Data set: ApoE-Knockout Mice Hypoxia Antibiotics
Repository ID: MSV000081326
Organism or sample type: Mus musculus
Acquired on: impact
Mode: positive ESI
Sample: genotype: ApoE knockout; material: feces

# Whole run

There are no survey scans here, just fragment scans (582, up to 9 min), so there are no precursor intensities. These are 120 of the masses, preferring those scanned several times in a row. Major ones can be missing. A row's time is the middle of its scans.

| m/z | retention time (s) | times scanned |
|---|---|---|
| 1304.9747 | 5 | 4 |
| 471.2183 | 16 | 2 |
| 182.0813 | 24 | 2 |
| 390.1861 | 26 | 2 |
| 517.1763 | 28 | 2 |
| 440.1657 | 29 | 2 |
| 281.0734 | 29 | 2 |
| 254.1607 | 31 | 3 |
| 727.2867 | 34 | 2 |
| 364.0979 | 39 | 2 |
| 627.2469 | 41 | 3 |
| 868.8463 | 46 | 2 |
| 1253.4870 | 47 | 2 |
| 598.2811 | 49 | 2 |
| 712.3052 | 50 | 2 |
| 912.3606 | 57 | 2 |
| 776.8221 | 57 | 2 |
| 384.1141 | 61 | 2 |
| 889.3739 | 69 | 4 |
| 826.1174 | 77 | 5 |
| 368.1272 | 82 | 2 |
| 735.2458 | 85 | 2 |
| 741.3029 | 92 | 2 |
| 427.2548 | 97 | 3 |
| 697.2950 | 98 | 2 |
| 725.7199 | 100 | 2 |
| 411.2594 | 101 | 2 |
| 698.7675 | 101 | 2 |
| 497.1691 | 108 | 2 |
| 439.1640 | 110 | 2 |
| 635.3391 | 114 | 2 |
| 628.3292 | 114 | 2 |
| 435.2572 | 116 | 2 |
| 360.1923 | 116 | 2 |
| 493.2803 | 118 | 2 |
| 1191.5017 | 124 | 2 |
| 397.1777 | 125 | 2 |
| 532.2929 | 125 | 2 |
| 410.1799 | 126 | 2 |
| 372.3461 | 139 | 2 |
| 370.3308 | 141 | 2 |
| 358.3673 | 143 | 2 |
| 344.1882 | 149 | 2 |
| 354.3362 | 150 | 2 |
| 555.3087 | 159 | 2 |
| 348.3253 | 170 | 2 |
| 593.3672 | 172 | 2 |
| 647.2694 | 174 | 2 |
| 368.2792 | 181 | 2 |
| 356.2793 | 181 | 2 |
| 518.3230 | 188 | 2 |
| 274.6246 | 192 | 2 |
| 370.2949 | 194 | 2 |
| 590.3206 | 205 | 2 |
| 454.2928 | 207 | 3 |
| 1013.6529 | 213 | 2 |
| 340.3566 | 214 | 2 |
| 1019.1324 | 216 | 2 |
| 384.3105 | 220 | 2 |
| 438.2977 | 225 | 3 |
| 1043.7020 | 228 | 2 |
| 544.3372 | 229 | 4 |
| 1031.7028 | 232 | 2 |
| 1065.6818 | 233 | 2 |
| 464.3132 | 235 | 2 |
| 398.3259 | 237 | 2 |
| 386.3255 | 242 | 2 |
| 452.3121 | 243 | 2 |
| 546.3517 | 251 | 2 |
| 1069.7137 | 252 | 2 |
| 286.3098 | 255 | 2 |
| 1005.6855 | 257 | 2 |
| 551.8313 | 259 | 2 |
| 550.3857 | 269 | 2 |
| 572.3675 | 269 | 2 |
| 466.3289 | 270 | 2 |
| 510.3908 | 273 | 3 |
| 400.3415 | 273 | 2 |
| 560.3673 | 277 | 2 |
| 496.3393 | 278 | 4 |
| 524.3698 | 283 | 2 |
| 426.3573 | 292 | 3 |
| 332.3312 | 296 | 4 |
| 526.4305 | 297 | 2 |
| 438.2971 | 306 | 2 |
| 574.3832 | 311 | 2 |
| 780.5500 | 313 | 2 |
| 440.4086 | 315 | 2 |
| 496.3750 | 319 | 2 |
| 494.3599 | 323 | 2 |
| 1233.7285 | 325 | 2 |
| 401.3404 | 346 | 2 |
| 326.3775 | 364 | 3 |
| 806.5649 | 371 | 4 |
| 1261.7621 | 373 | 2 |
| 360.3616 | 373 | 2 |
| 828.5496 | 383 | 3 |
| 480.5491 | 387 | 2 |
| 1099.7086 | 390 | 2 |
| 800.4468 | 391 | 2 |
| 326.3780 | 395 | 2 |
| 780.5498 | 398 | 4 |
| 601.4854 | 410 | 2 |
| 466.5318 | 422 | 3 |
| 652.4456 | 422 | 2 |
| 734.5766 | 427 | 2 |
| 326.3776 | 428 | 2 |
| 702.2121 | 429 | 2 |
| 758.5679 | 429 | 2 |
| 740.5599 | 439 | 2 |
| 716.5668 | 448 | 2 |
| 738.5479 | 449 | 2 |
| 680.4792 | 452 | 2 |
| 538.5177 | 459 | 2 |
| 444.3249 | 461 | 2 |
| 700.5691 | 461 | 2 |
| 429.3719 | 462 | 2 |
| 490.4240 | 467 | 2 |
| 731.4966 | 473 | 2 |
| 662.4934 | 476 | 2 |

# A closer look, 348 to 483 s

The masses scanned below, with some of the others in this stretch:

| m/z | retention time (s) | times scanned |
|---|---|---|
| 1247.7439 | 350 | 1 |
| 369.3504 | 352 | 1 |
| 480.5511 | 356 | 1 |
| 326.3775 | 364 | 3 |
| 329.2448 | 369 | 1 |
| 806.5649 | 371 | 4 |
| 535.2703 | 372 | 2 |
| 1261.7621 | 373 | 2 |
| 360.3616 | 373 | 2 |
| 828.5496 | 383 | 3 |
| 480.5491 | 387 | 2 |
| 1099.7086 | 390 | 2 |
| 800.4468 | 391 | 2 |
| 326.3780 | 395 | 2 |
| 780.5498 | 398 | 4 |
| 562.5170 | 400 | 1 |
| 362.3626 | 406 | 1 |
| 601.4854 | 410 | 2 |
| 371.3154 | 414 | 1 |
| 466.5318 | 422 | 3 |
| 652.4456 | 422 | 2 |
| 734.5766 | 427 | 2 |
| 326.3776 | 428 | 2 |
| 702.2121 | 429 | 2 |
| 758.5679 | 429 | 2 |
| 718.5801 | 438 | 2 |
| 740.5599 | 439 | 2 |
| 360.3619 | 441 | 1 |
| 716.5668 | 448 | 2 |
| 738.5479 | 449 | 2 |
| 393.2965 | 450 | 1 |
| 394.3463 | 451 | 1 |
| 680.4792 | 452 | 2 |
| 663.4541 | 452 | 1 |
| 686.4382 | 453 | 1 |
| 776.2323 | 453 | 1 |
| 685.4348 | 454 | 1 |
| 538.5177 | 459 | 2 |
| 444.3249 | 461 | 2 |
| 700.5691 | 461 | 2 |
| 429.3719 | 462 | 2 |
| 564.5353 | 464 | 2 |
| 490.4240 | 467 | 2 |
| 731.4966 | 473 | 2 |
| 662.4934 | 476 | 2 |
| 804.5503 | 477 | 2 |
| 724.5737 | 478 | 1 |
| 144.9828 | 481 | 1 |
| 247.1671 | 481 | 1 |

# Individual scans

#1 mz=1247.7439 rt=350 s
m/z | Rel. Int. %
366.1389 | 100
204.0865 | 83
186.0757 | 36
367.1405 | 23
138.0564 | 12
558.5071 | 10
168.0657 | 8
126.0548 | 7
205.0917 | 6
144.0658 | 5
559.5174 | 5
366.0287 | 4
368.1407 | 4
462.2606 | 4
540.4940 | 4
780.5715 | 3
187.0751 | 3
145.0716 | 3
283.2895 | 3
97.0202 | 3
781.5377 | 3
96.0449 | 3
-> Low-mass fragments fit 168.0657 C8H10NO3+, 144.0658 C6H10NO3+.

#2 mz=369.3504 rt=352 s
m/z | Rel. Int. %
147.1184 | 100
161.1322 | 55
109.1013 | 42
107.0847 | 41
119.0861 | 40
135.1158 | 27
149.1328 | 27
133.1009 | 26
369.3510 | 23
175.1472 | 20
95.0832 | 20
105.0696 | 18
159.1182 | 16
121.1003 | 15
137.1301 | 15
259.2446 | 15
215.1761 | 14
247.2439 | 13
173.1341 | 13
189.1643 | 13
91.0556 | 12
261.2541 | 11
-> Composition C27H45+; not identified further. Estimated probability 1.00.
Peak formulas, by exact mass: 369.3510 C27H45+ precursor; 189.1643 C14H21+; 175.1472 C13H19+; 161.1322 C12H17+; 149.1328 C11H17+; 135.1158 C10H15+; 133.1009 C10H13+; 121.1003 C9H13+; 119.0861 C9H11+; 109.1013 C8H13+; 107.0847 C8H11+; 105.0696 C8H9+

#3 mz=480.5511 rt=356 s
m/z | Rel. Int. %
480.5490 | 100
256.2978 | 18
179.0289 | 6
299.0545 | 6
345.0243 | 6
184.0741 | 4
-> Composition C33H70N+; not identified further. A better scan would help confirm this.

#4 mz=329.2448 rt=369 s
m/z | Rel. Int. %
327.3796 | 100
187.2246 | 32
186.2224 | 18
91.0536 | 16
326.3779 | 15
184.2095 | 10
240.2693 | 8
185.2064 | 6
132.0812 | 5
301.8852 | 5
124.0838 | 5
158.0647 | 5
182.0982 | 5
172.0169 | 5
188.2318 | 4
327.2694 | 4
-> Low-mass fragments fit 91.0536 C7H7+. Commonly read as 91.0536 (benzyl or tropylium), though other structures fit.

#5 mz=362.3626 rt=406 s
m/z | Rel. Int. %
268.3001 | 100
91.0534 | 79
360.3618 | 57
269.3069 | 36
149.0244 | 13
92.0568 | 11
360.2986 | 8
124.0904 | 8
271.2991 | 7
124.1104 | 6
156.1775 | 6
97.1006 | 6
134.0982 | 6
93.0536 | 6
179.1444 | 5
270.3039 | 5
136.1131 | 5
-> Low-mass fragments fit 97.1006 C7H13+, 93.0536 C3H9O3+, 91.0534 C7H7+. Commonly read as 91.0534 (benzyl or tropylium), though other structures fit.

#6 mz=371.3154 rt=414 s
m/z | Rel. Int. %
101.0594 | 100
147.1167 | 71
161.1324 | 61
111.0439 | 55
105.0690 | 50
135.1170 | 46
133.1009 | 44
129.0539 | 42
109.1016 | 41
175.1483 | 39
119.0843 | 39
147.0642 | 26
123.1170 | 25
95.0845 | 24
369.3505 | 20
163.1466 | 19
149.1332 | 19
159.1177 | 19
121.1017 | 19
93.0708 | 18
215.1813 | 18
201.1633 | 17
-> C22H43O4+; most likely C22H42O4 as [M+H]+. No structure assigned. Estimated probability 0.98.
Possible structures for C22H42O4 [M+H]+ (probability): 8% Di(2-ethylhexyl) adipate, CCCCC(CC)COC(=O)CCCCC(=O)OCC(CC)CCCC; 5% Dioctyl adipate, CCCCCCCCOC(=O)CCCCC(=O)OCCCCCCCC; 87% not listed
Peak formulas, by exact mass: 201.1633 C15H21+; 175.1483 C13H19+; 161.1324 C12H17+; 149.1332 C11H17+; 147.1167 C11H15+; 147.0642 C6H11O4+; 135.1170 C10H15+; 133.1009 C10H13+; 129.0539 C6H9O3+; 123.1170 C9H15+; 121.1017 C9H13+; 111.0439 C6H7O2+; 109.1016 C8H13+; 105.0690 C8H9+; 101.0594 C5H9O2+; 95.0845 C7H11+

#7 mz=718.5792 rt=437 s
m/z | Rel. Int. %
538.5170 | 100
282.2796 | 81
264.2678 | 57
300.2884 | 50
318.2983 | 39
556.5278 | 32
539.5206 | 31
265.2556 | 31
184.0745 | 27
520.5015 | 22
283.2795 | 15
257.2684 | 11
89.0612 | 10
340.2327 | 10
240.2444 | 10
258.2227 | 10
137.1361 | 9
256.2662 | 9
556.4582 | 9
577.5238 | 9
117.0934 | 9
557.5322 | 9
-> C40H80NO9+; most likely C40H79NO9 as [M+H]+. No structure assigned. Estimated probability 0.94.
Peak formulas, by exact mass: 556.5278 C34H70NO4+; 556.4582 C32H62NO6+; 538.5170 C34H68NO3+; 520.5015 C38H64+•; 340.2327 C15H34NO7+; 318.2983 C18H40NO3+; 300.2884 C18H38NO2+; 282.2796 C18H36NO+; 264.2678 C18H34N+; 258.2227 C18H28N+

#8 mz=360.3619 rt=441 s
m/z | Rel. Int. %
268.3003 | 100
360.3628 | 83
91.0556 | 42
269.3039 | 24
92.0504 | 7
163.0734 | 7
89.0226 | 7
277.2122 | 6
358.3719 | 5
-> [M]+ of C25H46N; a weak lead is Cetalkonium, CCCCCCCCCCCCCCCC[N+](C)(C)Cc1ccccc1 or something close to it. The call may need more than this one scan. Estimated probability 0.62.
Peak formulas, by exact mass: 360.3628 C25H46N+ precursor; 268.3003 C18H38N+ loss of C7H8

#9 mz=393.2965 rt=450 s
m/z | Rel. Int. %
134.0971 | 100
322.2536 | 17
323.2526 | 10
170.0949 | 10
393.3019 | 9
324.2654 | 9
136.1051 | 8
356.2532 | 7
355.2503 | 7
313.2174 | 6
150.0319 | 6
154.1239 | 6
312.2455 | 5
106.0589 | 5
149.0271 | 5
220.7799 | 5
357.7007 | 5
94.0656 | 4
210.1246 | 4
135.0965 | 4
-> Composition C22H42NaO4+; not identified further. A better scan would help confirm this. Much of the strong signal is not assigned to this ion.

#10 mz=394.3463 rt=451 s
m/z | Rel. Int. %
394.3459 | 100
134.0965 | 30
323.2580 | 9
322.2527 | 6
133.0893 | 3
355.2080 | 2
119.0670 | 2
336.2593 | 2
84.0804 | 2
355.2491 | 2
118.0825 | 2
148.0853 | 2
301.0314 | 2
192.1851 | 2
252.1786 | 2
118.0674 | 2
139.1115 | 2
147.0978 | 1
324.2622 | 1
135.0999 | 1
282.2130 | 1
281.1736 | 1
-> [M+H]+ of C28H43N; probably DODPA, CC(C)(C)CC(C)(C)c1ccc(Nc2ccc(C(C)(C)CC(C)(C)C)cc2)cc1 or a near isomer. Estimated probability 0.76. Class: Benzene and substituted derivatives. A better scan would help confirm this.
Possible structures for C28H43N [M+H]+ (probability): 43% DODPA, CC(C)(C)CC(C)(C)c1ccc(Nc2ccc(C(C)(C)CC(C)(C)C)cc2)cc1; 12% CCCCCC(C)(C)c1ccc(Nc2ccc(C(C)(C)CCCCC)cc2)cc1; 4% CCC(C)(C)C(C)(C)c1ccc(Nc2ccc(C(C)(C)C(C)(C)CC)cc2)cc1; 3% CCCC(C)C(C)(C)c1ccc(Nc2ccc(C(C)(C)C(C)CCC)cc2)cc1; 38% not listed
Peak formulas, by exact mass: 394.3459 C28H44N+ precursor; 322.2527 C23H32N+ loss of C5H12; 134.0965 C9H12N+; 84.0804 C5H10N+

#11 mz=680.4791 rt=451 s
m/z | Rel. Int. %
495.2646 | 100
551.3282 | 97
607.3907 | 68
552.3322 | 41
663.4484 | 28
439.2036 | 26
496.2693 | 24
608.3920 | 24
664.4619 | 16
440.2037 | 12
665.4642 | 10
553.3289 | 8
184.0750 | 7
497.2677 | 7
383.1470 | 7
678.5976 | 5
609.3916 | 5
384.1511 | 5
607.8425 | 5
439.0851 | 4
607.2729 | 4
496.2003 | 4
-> [M+NH4]+ of C42H63O4P, probably Tris(2,4-di-tert-butylphenyl)phosphate, CC(C)(C)c1ccc(OP(=O)(Oc2ccc(C(C)(C)C)cc2C(C)(C)C)Oc2ccc(C(C)(C)C)cc2C(C)(C)C)c(C(C)(C)C)c1. Estimated probability 0.79. Class: Organic phosphoric acids and derivatives.
Possible structures for C42H63O4P [M+NH4]+ (probability): 79% Tris(2,4-di-tert-butylphenyl)phosphate, CC(C)(C)c1ccc(OP(=O)(Oc2ccc(C(C)(C)C)cc2C(C)(C)C)Oc2ccc(C(C)(C)C)cc2C(C)(C)C)c(C(C)(C)C)c1; 21% not listed
Peak formulas, by exact mass: 664.4619 C42H65O4P+•; 607.3907 C38H56O4P+ loss of C4H11N; 551.3282 C34H48O4P+; 495.2646 C30H40O4P+; 439.2036 C26H32O4P+; 184.0750 C12H10NO+

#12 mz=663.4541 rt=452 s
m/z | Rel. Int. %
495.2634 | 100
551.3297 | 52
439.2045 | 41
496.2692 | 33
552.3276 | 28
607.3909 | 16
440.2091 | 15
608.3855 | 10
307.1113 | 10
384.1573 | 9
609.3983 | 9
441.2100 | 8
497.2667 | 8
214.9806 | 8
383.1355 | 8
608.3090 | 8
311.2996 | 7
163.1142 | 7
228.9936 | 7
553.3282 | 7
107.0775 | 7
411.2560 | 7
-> Comes out with scan 11, and together they fit one molecule, C42H63O4P, as [M+NH4]+ there and [M+H]+ here. [M+H]+ of C42H63O4P; best candidate, uncertain: Tris(2,4-di-tert-butylphenyl)phosphate, CC(C)(C)c1ccc(OP(=O)(Oc2ccc(C(C)(C)C)cc2C(C)(C)C)Oc2ccc(C(C)(C)C)cc2C(C)(C)C)c(C(C)(C)C)c1. Estimated probability 0.51. Class: Organic phosphoric acids and derivatives.
Possible structures for C42H63O4P [M+H]+ (probability): 51% Tris(2,4-di-tert-butylphenyl)phosphate, CC(C)(C)c1ccc(OP(=O)(Oc2ccc(C(C)(C)C)cc2C(C)(C)C)Oc2ccc(C(C)(C)C)cc2C(C)(C)C)c(C(C)(C)C)c1; 49% not listed
Peak formulas, by exact mass: 607.3909 C38H56O4P+ loss of C4H8; 551.3297 C34H48O4P+; 495.2634 C30H40O4P+; 439.2045 C26H32O4P+; 307.1113 C23H15O+

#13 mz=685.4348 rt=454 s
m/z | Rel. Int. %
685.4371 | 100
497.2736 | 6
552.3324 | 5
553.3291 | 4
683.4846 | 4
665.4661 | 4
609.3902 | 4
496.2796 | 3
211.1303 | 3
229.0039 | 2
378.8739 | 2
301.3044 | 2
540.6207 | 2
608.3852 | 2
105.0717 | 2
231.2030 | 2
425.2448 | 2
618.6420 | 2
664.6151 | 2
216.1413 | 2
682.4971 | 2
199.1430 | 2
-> Comes out with scan 11, and the two masses fit one molecule, C42H63O4P, as [M+NH4]+ there and [M+Na]+ here. The ion is then C42H63NaO4P+.

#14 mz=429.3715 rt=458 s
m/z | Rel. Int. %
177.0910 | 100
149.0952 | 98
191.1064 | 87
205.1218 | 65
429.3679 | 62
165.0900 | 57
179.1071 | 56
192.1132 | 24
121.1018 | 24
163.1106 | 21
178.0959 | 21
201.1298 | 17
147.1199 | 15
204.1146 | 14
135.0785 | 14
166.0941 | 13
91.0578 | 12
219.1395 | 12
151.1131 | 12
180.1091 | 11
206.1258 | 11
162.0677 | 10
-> Candidate ion formulas, none certain: C29H49O2+ 0.78. Under C29H49O2+: peaks explained: 205.1218 C13H17O2+, 191.1064 C12H15O2+, 179.1071 C11H15O2+, 177.0910 C11H13O2+, 165.0900 C10H13O2+, 163.1106 C11H15O+, 149.0952 C10H13O+, 121.1018 C9H13+.

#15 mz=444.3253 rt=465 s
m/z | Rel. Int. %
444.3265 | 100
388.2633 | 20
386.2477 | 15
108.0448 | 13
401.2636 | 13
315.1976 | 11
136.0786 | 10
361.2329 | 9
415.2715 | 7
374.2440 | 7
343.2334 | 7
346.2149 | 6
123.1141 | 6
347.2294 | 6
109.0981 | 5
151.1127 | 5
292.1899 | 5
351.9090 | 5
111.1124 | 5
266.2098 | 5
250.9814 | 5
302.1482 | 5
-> Mass differences fit C4H8 to 388.2633. Low-mass fragments fit 108.0448 C6H6NO+.

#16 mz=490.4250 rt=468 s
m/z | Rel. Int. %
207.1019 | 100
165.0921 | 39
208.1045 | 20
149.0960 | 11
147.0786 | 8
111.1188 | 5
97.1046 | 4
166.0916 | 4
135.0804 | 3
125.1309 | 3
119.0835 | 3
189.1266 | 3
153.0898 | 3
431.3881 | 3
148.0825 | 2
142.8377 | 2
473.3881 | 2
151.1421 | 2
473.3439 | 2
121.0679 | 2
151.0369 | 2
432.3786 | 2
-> alpha-TOCHOPHERYL ACETATE, CC(=O)Oc1c(C)c(C)c2c(c1C)CCC(C)(CCCC(C)CCCC(C)CCCC(C)C)O2 or a close isomer (C31H52O3, [M+NH4]+). A better scan would help confirm this. Estimated probability 0.92.
Possible structures for C31H52O3 [M+NH4]+ (probability): 25% alpha-TOCHOPHERYL ACETATE, CC(=O)Oc1c(C)c(C)c2c(c1C)CCC(C)(CCCC(C)CCCC(C)CCCC(C)C)O2; 10% CC(=O)Oc1c(C)c(C)c2c(c1C)CCC(C)(CCCCC(C)CCCC(C)CCC(C)C)O2; 10% CCCCCCCCCCCCCCCCC1(C)CCc2c(C)c(OC(C)=O)c(C)c(C)c2O1; 6% CCC(CCCC(C)CCCC(C)C)CCC1(C)CCc2c(C)c(OC(C)=O)c(C)c(C)c2O1; 5% CCC(C)CCCC(C)CCCC(C)CCC1(C)CCc2c(C)c(OC(C)=O)c(C)c(C)c2O1; 44% not listed
Peak formulas, by exact mass: 207.1019 C12H15O3+; 149.0960 C10H13O+

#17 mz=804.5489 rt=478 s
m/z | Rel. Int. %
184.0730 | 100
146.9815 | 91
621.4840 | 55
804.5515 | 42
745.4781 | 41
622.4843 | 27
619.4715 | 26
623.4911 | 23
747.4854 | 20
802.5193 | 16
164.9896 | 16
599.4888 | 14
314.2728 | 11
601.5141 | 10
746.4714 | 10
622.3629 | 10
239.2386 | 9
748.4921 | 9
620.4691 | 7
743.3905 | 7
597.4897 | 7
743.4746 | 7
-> A weak lead: PC 38:7, C46H78NO8P, [M+H]+. Estimated probability 0.60.
Peak formulas, by exact mass: 804.5515 C46H79NO8P+ precursor; 748.4921 C42H71NO8P+ loss of C4H8; 747.4854 C42H70NO8P+•; 746.4714 C42H69NO8P+ loss of C4H10; 745.4781 C43H70O8P+ loss of C3H9N; 622.4843 C40H64NO4+; 620.4691 C40H62NO4+; 597.4897 C39H65O4+; 184.0730 C5H15NO4P+

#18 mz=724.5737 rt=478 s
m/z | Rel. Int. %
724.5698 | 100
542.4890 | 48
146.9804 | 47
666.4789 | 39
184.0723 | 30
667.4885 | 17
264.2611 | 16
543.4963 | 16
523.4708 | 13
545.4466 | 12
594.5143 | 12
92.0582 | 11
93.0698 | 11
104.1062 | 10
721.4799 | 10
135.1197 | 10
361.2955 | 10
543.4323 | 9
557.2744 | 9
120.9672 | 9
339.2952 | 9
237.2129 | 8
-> Low-mass fragments fit 104.1062 C5H14NO+, 93.0698 C7H9+. Commonly read as 104.1062 (choline), though other structures fit.

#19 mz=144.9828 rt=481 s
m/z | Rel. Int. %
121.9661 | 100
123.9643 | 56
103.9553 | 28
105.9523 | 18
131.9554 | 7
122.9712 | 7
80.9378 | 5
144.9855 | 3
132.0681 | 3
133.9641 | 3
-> Likely inorganic or metal-containing ion. Estimated probability 0.80.

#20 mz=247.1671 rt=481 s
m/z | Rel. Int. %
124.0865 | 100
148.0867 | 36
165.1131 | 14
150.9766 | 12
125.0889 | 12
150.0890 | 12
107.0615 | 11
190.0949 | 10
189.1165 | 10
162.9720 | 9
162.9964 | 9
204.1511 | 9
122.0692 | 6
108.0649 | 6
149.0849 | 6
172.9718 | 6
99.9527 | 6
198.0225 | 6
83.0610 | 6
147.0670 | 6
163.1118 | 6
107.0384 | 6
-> Best ion formula, uncertain: C12H19N6+. A better scan would help confirm this. Estimated probability 0.73.
Peak formulas, by exact mass: 165.1131 C8H13N4+ loss of C4H6N2; 148.0867 C8H10N3+ loss of C4H9N3; 147.0670 C7H7N4+; 124.0865 C6H10N3+; 83.0610 C4H7N2+

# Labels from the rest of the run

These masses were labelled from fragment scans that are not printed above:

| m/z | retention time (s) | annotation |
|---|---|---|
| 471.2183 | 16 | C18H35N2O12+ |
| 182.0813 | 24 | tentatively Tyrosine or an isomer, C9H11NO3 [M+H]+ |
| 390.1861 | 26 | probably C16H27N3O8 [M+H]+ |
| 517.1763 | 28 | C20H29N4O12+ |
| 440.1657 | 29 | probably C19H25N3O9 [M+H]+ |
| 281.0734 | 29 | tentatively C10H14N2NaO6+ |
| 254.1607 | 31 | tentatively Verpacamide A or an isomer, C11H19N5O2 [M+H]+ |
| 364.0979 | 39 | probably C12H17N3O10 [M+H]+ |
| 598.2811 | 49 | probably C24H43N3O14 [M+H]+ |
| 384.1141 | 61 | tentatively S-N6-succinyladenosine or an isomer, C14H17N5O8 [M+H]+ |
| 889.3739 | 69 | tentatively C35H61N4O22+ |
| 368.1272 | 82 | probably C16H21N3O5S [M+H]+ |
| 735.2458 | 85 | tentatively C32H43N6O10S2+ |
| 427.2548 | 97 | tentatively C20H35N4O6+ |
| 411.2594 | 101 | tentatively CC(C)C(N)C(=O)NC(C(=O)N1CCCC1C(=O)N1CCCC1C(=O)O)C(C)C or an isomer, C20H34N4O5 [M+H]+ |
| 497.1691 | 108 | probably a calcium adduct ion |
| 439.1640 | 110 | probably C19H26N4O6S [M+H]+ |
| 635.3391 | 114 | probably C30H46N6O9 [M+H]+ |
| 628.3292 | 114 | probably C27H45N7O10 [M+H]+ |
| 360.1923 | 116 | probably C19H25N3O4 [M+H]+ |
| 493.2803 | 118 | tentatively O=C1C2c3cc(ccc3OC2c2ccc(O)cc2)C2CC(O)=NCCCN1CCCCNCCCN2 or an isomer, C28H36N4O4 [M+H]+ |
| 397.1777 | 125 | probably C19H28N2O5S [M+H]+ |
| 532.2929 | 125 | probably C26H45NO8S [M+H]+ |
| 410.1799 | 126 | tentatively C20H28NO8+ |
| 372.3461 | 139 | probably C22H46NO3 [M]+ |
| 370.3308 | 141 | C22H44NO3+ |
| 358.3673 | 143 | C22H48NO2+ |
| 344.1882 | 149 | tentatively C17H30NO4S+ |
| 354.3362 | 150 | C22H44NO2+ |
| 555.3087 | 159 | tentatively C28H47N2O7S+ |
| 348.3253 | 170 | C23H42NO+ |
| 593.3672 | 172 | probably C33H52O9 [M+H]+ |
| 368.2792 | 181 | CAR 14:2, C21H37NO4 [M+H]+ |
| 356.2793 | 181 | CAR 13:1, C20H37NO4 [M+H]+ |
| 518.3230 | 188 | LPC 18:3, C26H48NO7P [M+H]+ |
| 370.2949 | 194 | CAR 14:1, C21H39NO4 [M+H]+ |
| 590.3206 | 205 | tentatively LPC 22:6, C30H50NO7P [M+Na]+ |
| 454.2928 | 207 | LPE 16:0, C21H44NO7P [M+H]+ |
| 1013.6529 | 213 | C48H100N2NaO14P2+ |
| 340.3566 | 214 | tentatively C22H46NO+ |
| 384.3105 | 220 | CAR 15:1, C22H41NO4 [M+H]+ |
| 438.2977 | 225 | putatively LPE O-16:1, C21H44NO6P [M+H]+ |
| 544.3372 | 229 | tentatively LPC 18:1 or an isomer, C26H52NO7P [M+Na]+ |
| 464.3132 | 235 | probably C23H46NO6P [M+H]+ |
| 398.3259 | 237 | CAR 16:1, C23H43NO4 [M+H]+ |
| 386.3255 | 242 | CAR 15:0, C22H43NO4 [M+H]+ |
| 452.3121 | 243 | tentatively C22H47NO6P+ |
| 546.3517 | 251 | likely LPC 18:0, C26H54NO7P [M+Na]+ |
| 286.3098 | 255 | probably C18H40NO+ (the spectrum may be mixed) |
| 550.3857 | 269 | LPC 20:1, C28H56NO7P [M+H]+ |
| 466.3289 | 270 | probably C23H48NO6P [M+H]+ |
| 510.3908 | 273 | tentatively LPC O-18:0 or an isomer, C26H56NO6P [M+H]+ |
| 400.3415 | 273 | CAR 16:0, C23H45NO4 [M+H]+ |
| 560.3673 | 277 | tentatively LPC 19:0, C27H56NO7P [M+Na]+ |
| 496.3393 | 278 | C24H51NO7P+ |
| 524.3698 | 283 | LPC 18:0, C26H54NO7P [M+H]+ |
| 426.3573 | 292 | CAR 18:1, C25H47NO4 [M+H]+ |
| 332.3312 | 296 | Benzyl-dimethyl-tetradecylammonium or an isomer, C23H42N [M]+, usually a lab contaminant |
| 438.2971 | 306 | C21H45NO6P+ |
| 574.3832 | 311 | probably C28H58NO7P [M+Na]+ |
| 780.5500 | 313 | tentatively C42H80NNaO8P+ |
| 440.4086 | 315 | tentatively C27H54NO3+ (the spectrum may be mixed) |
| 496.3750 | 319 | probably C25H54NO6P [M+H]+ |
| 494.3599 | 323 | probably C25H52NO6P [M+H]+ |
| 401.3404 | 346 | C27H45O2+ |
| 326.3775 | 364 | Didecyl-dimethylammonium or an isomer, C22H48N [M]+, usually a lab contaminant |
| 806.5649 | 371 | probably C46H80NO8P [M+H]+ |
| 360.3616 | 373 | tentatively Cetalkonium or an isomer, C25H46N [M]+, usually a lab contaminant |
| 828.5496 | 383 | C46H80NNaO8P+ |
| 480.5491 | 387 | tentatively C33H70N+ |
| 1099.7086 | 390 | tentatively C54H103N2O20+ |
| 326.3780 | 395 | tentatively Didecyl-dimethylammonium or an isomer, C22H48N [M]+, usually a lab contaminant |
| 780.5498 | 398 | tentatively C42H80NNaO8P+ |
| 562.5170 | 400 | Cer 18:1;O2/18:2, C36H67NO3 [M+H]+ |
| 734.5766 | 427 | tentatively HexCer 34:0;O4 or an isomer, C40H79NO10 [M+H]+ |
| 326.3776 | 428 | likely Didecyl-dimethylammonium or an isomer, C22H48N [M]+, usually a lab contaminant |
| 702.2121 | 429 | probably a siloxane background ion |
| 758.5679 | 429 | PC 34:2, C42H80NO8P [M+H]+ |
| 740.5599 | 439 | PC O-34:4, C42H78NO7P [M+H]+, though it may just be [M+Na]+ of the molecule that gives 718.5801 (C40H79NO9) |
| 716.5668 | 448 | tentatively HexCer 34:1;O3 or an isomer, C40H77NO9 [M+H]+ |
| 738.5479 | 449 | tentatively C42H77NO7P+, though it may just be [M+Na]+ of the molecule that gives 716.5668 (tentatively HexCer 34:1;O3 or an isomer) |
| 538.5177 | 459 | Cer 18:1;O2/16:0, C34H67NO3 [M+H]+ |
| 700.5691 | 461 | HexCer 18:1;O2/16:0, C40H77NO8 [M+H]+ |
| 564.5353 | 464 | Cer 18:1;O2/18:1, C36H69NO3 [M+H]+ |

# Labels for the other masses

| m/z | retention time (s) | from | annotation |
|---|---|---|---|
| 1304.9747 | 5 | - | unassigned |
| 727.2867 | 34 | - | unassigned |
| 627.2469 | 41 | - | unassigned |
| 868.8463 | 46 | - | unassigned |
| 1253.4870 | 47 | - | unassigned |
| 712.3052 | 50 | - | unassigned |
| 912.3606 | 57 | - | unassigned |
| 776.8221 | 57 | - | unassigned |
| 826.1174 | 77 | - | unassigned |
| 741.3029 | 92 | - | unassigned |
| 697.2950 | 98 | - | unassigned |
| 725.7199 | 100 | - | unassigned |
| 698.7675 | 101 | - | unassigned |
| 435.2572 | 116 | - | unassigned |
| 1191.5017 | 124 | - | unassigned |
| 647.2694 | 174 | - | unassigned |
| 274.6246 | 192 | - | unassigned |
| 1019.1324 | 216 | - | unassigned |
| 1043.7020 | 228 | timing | probably [2M+H]+ of the molecule that gives 544.3372 (tentatively LPC 18:1 or an isomer) |
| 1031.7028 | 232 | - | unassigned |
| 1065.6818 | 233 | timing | probably [2M+Na]+ of the molecule that gives 544.3372 (tentatively LPC 18:1 or an isomer) |
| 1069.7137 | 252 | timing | probably [2M+Na]+ of the molecule that gives 546.3517 (likely LPC 18:0) |
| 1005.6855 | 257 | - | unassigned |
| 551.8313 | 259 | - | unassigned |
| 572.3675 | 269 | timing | probably [M+Na]+ of the molecule that gives 550.3857 (LPC 20:1) |
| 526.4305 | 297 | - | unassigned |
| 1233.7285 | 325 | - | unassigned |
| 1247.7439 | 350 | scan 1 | unassigned |
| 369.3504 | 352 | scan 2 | C27H45+ |
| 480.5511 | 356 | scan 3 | probably C33H70N+ |
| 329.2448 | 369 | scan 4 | unassigned |
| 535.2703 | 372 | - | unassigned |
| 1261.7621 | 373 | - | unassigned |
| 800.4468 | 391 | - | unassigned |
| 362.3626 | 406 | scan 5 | unassigned |
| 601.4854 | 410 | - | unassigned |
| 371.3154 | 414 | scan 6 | probably C22H42O4 [M+H]+ |
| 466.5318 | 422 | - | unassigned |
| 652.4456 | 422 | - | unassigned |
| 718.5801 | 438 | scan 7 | probably C40H79NO9 [M+H]+ |
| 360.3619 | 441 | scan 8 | tentatively Cetalkonium or an isomer, C25H46N [M]+, usually a lab contaminant |
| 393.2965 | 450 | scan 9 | probably C22H42NaO4+ (the spectrum may be mixed) |
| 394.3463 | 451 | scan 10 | likely DODPA or an isomer, C28H43N [M+H]+, usually a lab contaminant |
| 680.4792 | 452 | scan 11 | likely Tris(2,4-di-tert-butylphenyl)phosphate, C42H63O4P [M+NH4]+, usually a lab contaminant |
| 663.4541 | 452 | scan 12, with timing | probably [M+H]+ of the molecule that gives 680.4792 (likely Tris(2,4-di-tert-butylphenyl)phosphate), usually a lab contaminant |
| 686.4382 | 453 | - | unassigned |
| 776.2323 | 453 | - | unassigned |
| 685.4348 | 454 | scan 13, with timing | probably [M+Na]+ of the molecule that gives 680.4792 (likely Tris(2,4-di-tert-butylphenyl)phosphate), usually a lab contaminant |
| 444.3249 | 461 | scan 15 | unassigned |
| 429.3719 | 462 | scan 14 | unassigned |
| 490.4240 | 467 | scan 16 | likely alpha-TOCHOPHERYL ACETATE or an isomer, C31H52O3 [M+NH4]+ |
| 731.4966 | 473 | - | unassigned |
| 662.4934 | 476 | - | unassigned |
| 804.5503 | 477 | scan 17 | tentatively PC 38:7, C46H78NO8P [M+H]+ |
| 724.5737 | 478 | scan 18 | unassigned |
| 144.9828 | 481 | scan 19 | probably an inorganic or metal-containing ion |
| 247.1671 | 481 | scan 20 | tentatively C12H19N6+ |

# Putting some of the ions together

- At 229 s, 3 masses probably come from one molecule, tentatively LPC 18:1 or an isomer (C26H52NO7P): 544.3372 [M+Na]+, 1043.7020 [2M+H]+ and 1065.6818 [2M+Na]+.
- At 251 s, 2 masses probably come from one molecule, likely LPC 18:0 (C26H54NO7P): 546.3517 [M+Na]+ and 1069.7137 [2M+Na]+.
- At 269 s, 2 masses probably come from one molecule, LPC 20:1 (C28H56NO7P): 550.3857 [M+H]+ and 572.3675 [M+Na]+.
- At 452 s, 3 masses probably come from one molecule, likely Tris(2,4-di-tert-butylphenyl)phosphate (C42H63O4P), usually a lab contaminant: 680.4792 [M+NH4]+, 663.4541 [M+H]+ and 685.4348 [M+Na]+.